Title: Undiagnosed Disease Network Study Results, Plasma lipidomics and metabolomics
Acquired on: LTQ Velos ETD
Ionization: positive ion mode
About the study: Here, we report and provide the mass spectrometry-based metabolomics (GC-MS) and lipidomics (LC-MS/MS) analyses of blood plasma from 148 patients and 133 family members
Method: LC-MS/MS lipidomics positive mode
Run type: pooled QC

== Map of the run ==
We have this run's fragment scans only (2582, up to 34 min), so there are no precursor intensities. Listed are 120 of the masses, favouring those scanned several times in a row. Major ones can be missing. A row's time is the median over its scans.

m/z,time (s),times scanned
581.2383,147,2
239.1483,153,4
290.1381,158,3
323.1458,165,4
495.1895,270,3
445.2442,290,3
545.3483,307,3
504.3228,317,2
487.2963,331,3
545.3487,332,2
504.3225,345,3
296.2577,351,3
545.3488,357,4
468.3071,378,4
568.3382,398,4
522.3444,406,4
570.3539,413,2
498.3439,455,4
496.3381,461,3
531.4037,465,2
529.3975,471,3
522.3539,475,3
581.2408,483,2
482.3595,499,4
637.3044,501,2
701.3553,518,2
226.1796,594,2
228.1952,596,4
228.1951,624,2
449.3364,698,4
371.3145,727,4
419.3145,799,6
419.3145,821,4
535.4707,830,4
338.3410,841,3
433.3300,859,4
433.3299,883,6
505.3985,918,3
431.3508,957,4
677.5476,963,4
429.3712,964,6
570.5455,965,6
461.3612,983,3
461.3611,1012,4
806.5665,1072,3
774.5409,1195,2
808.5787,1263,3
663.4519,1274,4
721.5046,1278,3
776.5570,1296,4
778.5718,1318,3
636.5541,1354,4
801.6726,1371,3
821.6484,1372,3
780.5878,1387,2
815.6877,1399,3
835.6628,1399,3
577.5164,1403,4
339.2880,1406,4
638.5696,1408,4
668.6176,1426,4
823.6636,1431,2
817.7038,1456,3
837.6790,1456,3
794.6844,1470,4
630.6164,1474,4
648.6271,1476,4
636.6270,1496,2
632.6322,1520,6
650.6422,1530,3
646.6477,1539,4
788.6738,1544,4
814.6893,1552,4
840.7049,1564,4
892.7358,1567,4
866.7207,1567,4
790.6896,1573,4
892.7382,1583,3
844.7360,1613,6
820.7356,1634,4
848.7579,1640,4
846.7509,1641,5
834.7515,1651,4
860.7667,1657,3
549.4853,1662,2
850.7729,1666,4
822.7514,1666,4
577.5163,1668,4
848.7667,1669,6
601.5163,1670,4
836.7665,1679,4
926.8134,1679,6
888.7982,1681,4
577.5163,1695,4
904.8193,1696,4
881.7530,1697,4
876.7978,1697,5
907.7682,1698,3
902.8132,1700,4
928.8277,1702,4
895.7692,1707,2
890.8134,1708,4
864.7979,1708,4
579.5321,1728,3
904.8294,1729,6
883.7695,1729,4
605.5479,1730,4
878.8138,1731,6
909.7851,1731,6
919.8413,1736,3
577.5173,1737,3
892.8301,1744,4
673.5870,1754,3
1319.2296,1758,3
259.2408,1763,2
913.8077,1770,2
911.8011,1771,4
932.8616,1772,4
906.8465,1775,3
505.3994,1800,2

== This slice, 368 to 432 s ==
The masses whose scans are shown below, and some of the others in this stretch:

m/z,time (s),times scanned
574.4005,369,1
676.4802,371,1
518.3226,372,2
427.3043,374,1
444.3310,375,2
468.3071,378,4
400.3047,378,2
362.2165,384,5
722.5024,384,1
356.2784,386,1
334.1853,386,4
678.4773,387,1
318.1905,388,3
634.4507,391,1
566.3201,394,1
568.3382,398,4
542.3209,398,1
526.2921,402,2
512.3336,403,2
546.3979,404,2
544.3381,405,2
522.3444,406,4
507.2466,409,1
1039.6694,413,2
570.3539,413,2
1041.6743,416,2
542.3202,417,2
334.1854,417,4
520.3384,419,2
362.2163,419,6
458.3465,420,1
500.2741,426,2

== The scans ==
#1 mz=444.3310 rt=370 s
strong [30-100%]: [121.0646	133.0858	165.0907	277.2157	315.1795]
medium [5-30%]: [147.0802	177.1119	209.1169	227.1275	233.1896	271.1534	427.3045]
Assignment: Likely CC(C)(C)CC(C)(C)c1ccc(OCCOCCOCCOCCOCCO)cc1 (C24H42O6, [M+NH4]+). Class: Benzene and substituted derivatives.
Candidates for C24H42O6 [M+NH4]+, with the chance of each:
  CC(C)(C)CC(C)(C)c1ccc(OCCOCCOCCOCCOCCO)cc1 (0.71)
  CCCCCC(C)(C)c1ccc(OCCOCCOCCOCCOCCO)cc1 (0.04)
  other (0.25)
Fragment ions:
  121.0646 C8H9O+
  147.0802 C10H11O+
  165.0907 C10H13O2+
  209.1169 C12H17O3+
  227.1275 C12H19O4+
  233.1896 C16H25O+ (piece *CCOc1ccc(C(C)(C)CC(C)(C)C)cc1)
  271.1534 C14H23O5+
  315.1795 C16H27O6+ (piece *c1ccc(OCCOCCOCCOCCOCCO)cc1)
  427.3045 C24H43O6+ (loss of NH3)

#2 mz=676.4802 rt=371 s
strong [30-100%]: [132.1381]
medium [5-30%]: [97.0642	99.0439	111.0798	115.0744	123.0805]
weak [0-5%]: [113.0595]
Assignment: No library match. Formula: undetermined. Small ions: 132.1381 C7H18NO+, 123.0805 C8H11O+, 99.0439 C5H7O2+.

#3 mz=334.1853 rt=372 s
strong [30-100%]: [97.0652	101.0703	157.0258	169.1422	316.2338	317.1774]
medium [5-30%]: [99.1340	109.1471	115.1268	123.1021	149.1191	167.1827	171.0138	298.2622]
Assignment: The ion is C15H28NO7+. A better scan would help confirm this. Much of the strong signal is not assigned to this ion.

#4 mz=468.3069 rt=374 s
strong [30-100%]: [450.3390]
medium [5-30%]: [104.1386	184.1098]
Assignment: Tentative composition C22H47NO7P+. Much of the strong signal is not assigned to this ion.

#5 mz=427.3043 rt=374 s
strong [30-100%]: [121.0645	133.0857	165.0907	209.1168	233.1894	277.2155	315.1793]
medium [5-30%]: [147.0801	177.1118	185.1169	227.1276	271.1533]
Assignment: Appears at about the same time as scan 1, and the two masses fit one molecule, C24H42O6, as [M+NH4]+ there and [M+H]+ here. Tentatively CC(C)(C)CC(C)(C)c1ccc(OCCOCCOCCOCCOCCO)cc1 (C24H42O6, [M+H]+). Class: Benzene and substituted derivatives.
Candidates for C24H42O6 [M+H]+, with the chance of each:
  CC(C)(C)CC(C)(C)c1ccc(OCCOCCOCCOCCOCCO)cc1 (0.69)
  CCCCCC(C)(C)c1ccc(OCCOCCOCCOCCOCCO)cc1 (0.04)
  other (0.27)
Fragment ions:
  121.0645 C8H9O+
  147.0801 C10H11O+
  165.0907 C10H13O2+
  185.1169 C10H17O3+
  209.1168 C12H17O3+
  227.1276 C12H19O4+
  233.1894 C16H25O+
  271.1533 C14H23O5+
  277.2155 C18H29O2+
  315.1793 C16H27O6+

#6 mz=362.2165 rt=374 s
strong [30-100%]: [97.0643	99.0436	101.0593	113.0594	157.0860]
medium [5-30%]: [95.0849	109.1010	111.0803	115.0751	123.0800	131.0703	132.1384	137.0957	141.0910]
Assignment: C17H32NO7+; most likely C17H28O7 as [M+NH4]+. No structure assigned.
Fragment ions:
  95.0849 C7H11+
  97.0643 C6H9O+
  99.0436 C5H7O2+
  101.0593 C5H9O2+
  109.1010 C8H13+
  111.0803 C7H11O+
  113.0594 C6H9O2+
  115.0751 C6H11O2+
  123.0800 C8H11O+
  131.0703 C6H11O3+
  137.0957 C9H13O+
  141.0910 C8H13O2+
  157.0860 C8H13O3+

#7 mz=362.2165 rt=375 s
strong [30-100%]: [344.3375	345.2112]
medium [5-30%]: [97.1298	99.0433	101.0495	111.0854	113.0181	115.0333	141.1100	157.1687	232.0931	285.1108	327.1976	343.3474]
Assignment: The ion is C17H32NO7+. A better scan would help confirm this.

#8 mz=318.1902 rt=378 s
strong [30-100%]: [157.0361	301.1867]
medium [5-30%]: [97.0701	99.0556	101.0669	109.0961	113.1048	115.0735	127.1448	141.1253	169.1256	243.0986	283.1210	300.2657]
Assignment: The ion is C15H28NO6+. A better scan would help confirm this.
Fragment ions:
  157.0361 C6H7NO4+•

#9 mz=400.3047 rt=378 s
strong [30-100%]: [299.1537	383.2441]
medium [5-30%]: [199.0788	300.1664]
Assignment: Tentative composition C22H42NO5+. A better scan would help confirm this. Much of the strong signal is not assigned to this ion.

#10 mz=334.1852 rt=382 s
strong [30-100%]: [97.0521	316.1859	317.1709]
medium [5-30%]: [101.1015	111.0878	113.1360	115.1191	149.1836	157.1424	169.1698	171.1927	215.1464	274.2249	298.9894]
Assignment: The ion is C15H28NO7+. A better scan would help confirm this. Much of the strong signal is not assigned to this ion.

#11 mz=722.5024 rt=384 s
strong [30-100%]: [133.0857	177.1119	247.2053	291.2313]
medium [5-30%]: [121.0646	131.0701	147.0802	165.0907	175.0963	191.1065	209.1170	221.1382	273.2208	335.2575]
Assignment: Tentatively CCCCCCCCCc1ccc(OCCOCCOCCOCCOCCOCCOCCOCCOCCOCCOCCO)cc1 or a related isomer (C37H68O12, [M+NH4]+). Class: Phenol ethers.
Candidates for C37H68O12 [M+NH4]+, with the chance of each:
  CCCCCCCCCc1ccc(OCCOCCOCCOCCOCCOCCOCCOCCOCCOCCOCCO)cc1 (0.39)
  CCCCCCC(C)(C)c1ccc(OCCOCCOCCOCCOCCOCCOCCOCCOCCOCCOCCO)cc1 (0.05)
  CCC(C)CCC(CC)c1ccc(OCCOCCOCCOCCOCCOCCOCCOCCOCCOCCOCCO)cc1 (0.05)
  CCCCCC(C)(CC)c1ccc(OCCOCCOCCOCCOCCOCCOCCOCCOCCOCCOCCO)cc1 (0.04)
  other (0.47)
Fragment ions:
  121.0646 C8H9O+
  131.0701 C6H11O3+
  133.0857 C6H13O3+
  147.0802 C10H11O+
  165.0907 C10H13O2+
  175.0963 C8H15O4+
  177.1119 C8H17O4+
  191.1065 C12H15O2+
  209.1170 C12H17O3+
  221.1382 C10H21O5+
  247.2053 C17H27O+
  273.2208 C19H29O+
  291.2313 C19H31O2+
  335.2575 C21H35O3+

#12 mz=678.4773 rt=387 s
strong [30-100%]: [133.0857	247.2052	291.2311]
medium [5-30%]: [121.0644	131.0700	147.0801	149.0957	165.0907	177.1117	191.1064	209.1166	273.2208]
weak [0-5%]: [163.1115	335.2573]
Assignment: Tentatively CCCCCCCCCc1ccc(OCCOCCOCCOCCOCCOCCOCCOCCOCCOCCO)cc1 or a related isomer (C35H64O11, [M+NH4]+). Class: Phenol ethers.
Candidates for C35H64O11 [M+NH4]+, with the chance of each:
  CCCCCCCCCc1ccc(OCCOCCOCCOCCOCCOCCOCCOCCOCCOCCO)cc1 (0.34)
  CC(C)CC(C)CC(C)c1ccc(OCCOCCOCCOCCOCCOCCOCCOCCOCCOCCO)cc1 (0.06)
  CCC(C)CCC(CC)c1ccc(OCCOCCOCCOCCOCCOCCOCCOCCOCCOCCO)cc1 (0.06)
  CCCCCCC(C)(C)c1ccc(OCCOCCOCCOCCOCCOCCOCCOCCOCCOCCO)cc1 (0.04)
  CC(C)CCCCCCc1ccc(OCCOCCOCCOCCOCCOCCOCCOCCOCCOCCO)cc1 (0.03)
  other (0.47)
Fragment ions:
  121.0644 C8H9O+
  131.0700 C6H11O3+
  133.0857 C6H13O3+
  147.0801 C10H11O+
  149.0957 C10H13O+
  163.1115 C11H15O+
  165.0907 C10H13O2+
  177.1117 C8H17O4+
  191.1064 C12H15O2+
  209.1166 C12H17O3+
  247.2052 C17H27O+
  273.2208 C19H29O+
  291.2311 C19H31O2+
  335.2573 C21H35O3+

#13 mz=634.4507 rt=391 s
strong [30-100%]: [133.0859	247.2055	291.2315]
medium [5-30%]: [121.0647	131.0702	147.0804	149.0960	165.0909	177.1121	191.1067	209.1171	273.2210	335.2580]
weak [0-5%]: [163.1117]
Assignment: Tentatively Nonoxynol-9, CCCCCCCCCc1ccc(OCCOCCOCCOCCOCCOCCOCCOCCOCCO)cc1 (C33H60O10, [M+NH4]+).
Candidates for C33H60O10 [M+NH4]+, with the chance of each:
  Nonoxynol-9, CCCCCCCCCc1ccc(OCCOCCOCCOCCOCCOCCOCCOCCOCCO)cc1 (0.52)
  CCC(C)CCC(CC)c1ccc(OCCOCCOCCOCCOCCOCCOCCOCCOCCO)cc1 (0.07)
  CCC(C)CC(C)(CC)c1ccc(OCCOCCOCCOCCOCCOCCOCCOCCOCCO)cc1 (0.06)
  CCCCCCC(C)(C)c1ccc(OCCOCCOCCOCCOCCOCCOCCOCCOCCO)cc1 (0.05)
  other (0.30)
Fragment ions:
  121.0647 C8H9O+
  131.0702 C6H11O3+
  133.0859 C6H13O3+
  147.0804 C10H11O+
  149.0960 C10H13O+
  163.1117 C11H15O+
  165.0909 C10H13O2+
  177.1121 C8H17O4+
  191.1067 C12H15O2+
  209.1171 C12H17O3+
  247.2055 C17H27O+
  273.2210 C19H29O+
  291.2315 C19H31O2+
  335.2580 C21H35O3+

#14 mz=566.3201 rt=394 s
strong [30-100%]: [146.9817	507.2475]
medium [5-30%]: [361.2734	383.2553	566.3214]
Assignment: Likely the lipid LPC 20:4 (C28H50NO7P, [M+Na]+).
Fragment ions:
  146.9817 C2H5NaO4P+
  361.2734 C23H37O3+
  507.2475 C25H41NaO7P+ (loss of C3H9N)
  566.3214 C28H50NNaO7P+ precursor

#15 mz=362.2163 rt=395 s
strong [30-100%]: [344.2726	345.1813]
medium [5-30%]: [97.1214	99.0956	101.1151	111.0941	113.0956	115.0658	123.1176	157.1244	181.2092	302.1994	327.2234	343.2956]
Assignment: The ion is C17H32NO7+. A better scan would help confirm this.

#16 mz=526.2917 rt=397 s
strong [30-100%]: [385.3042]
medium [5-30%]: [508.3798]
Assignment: The ion is C27H45NO7P+. A better scan would help confirm this.

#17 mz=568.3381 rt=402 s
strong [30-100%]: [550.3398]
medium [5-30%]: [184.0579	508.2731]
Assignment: Tentative composition C30H51NO7P+. A better scan would help confirm this. Much of the strong signal is not assigned to this ion.

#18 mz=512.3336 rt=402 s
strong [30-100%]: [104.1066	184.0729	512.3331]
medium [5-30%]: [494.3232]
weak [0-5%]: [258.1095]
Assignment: A weak lead: LPC 16:0;O, C24H50NO8P, [M+H]+.
Fragment ions:
  104.1066 C5H14NO+
  184.0729 C5H15NO4P+
  258.1095 C8H21NO6P+
  494.3232 C24H49NO7P+ (loss of H2O)
  512.3331 C24H51NO8P+ precursor

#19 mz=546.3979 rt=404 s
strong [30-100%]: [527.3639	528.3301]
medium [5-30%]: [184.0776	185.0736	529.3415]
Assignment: The ion is C29H56NO8+. A better scan would help confirm this. Much of the strong signal is not assigned to this ion.

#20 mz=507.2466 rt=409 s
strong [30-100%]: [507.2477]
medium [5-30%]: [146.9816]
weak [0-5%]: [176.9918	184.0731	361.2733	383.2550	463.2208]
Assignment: Tentative composition C25H41NaO7P+.
Candidates for C25H41O7P [M+Na]+, with the chance of each:
  CCCCCC=CCC=CCC=CCC=CCCCC(=O)OCC(O)COP1(=O)OCCO1 (in silico) (0.07)
  CCCCCC=CCC=CCC=CCC=CCCCC(=O)OC(CO)COP1(=O)OCCO1 (in silico) (0.03)
  other (0.90)
Fragment ions:
  146.9816 C2H5NaO4P+
  176.9918 C3H7NaO5P+
  361.2733 C23H37O3+
  383.2550 C23H36NaO3+
  463.2208 C23H37NaO6P+ (loss of C2H4O)
  507.2477 C25H41NaO7P+ precursor

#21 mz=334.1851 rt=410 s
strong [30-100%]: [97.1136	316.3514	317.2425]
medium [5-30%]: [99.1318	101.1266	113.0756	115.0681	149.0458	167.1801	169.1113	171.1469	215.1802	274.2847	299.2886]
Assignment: The ion is C15H28NO7+. A better scan would help confirm this. Much of the strong signal is not assigned to this ion.

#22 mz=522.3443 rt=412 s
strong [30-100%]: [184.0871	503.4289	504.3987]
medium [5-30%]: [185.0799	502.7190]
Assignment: The ion is C26H51NO7P+. What was isolated is the M+2 isotope of that ion.

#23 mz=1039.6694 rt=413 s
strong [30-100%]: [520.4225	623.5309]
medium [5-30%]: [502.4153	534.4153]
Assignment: Tentative composition C52H101N2O14P2+. A better scan would help confirm this. Much of the strong signal is not assigned to this ion.

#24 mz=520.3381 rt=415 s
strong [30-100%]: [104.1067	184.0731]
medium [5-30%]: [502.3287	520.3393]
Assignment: lysophosphatidylcholine; LPC 18:2; C26H50NO7P; [M+H]+.
Fragment ions:
  104.1067 C5H14NO+
  184.0731 C5H15NO4P+
  502.3287 C26H49NO6P+ (loss of H2O)
  520.3393 C26H51NO7P+ precursor

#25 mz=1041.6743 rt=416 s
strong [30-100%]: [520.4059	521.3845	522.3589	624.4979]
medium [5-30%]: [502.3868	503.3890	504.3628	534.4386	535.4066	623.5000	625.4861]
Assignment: Tentative composition C52H101N2O14P2+. What was isolated is the M+2 isotope of that ion.

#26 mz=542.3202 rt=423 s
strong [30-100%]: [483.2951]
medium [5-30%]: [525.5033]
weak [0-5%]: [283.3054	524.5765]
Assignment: Elutes with scan 24, and together they fit one molecule, C26H50NO7P, as [M+H]+ there and [M+Na]+ here. The ion is then C26H50NNaO7P+.

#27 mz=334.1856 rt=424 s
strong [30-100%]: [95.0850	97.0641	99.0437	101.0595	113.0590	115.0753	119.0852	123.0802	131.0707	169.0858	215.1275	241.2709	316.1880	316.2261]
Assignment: C15H28NO7+; most likely C15H24O7 as [M+NH4]+. No structure assigned. A better scan would help confirm this.
Fragment ions:
  95.0850 C7H11+
  97.0641 C6H9O+
  99.0437 C5H7O2+
  101.0595 C5H9O2+
  113.0590 C6H9O2+
  115.0753 C6H11O2+
  119.0852 C9H11+
  123.0802 C8H11O+
  131.0707 C6H11O3+
  169.0858 C9H13O3+
  215.1275 C11H19O4+

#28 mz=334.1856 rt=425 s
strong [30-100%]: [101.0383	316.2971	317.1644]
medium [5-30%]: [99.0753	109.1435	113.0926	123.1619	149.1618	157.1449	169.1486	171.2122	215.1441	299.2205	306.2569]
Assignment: Tentative composition C15H28NO7+. A better scan would help confirm this.

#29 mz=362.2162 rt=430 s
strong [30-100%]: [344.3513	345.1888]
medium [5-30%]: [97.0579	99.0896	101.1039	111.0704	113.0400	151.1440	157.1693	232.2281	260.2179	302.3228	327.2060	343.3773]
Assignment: The ion is C17H32NO7+. A better scan would help confirm this.

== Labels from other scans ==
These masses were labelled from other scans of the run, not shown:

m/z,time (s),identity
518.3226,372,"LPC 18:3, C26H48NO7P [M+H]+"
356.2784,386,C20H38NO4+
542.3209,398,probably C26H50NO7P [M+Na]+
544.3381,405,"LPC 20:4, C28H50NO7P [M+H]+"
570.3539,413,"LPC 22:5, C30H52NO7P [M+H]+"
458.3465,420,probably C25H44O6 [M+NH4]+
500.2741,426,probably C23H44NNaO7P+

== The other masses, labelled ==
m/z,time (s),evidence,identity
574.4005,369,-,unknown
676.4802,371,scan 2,unknown
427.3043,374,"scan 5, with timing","probably [M+H]+ of the molecule that gives 444.3310 (likely CC(C)(C)CC(C)(C)c1ccc(OCCOCCOCCOCCOCCO)cc1), usually a lab contaminant"
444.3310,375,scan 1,"likely CC(C)(C)CC(C)(C)c1ccc(OCCOCCOCCOCCOCCO)cc1, C24H42O6 [M+NH4]+, usually a lab contaminant"
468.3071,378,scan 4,tentatively C22H47NO7P+ (the spectrum may be mixed)
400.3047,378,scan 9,tentatively C22H42NO5+ (the spectrum may be mixed)
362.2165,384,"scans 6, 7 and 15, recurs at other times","probably C17H28O7 [M+NH4]+ (perhaps background, or a peak's tail)"
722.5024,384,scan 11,"tentatively CCCCCCCCCc1ccc(OCCOCCOCCOCCOCCOCCOCCOCCOCCOCCOCCO)cc1 or an isomer, C37H68O12 [M+NH4]+, usually a lab contaminant"
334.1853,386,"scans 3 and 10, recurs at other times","probably C15H28NO7+ (the spectrum may be mixed) (perhaps background, or a peak's tail)"
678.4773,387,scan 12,"tentatively CCCCCCCCCc1ccc(OCCOCCOCCOCCOCCOCCOCCOCCOCCOCCO)cc1 or an isomer, C35H64O11 [M+NH4]+, usually a lab contaminant"
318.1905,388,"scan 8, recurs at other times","probably C15H28NO6+ (perhaps background, or a peak's tail)"
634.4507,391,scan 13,"tentatively Nonoxynol-9, C33H60O10 [M+NH4]+, usually a lab contaminant"
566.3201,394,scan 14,"likely LPC 20:4, C28H50NO7P [M+Na]+"
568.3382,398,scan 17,tentatively C30H51NO7P+ (the spectrum may be mixed)
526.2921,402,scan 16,probably C27H45NO7P+
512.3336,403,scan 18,"tentatively LPC 16:0;O, C24H50NO8P [M+H]+"
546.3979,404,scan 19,probably C29H56NO8+ (the spectrum may be mixed)
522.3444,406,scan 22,perhaps an isotope peak of C26H51NO7P+
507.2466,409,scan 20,tentatively C25H41NaO7P+
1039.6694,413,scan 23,tentatively C52H101N2O14P2+ (the spectrum may be mixed)
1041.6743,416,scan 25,perhaps an isotope peak of C52H101N2O14P2+
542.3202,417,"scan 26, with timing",probably [M+Na]+ of the molecule that gives 520.3384 (LPC 18:2)
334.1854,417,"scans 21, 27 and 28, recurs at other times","probably C15H24O7 [M+NH4]+ (perhaps background, or a peak's tail)"
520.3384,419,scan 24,"LPC 18:2, C26H50NO7P [M+H]+"
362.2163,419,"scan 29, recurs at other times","probably C17H32NO7+ (perhaps background, or a peak's tail)"

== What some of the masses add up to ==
- At 375 s, 2 masses probably come from one molecule, likely CC(C)(C)CC(C)(C)c1ccc(OCCOCCOCCOCCOCCO)cc1 (C24H42O6), usually a lab contaminant: 444.3310 [M+NH4]+ and 427.3043 [M+H]+.
- At 419 s, 2 masses probably come from one molecule, LPC 18:2 (C26H50NO7P): 520.3384 [M+H]+ and 542.3202 [M+Na]+.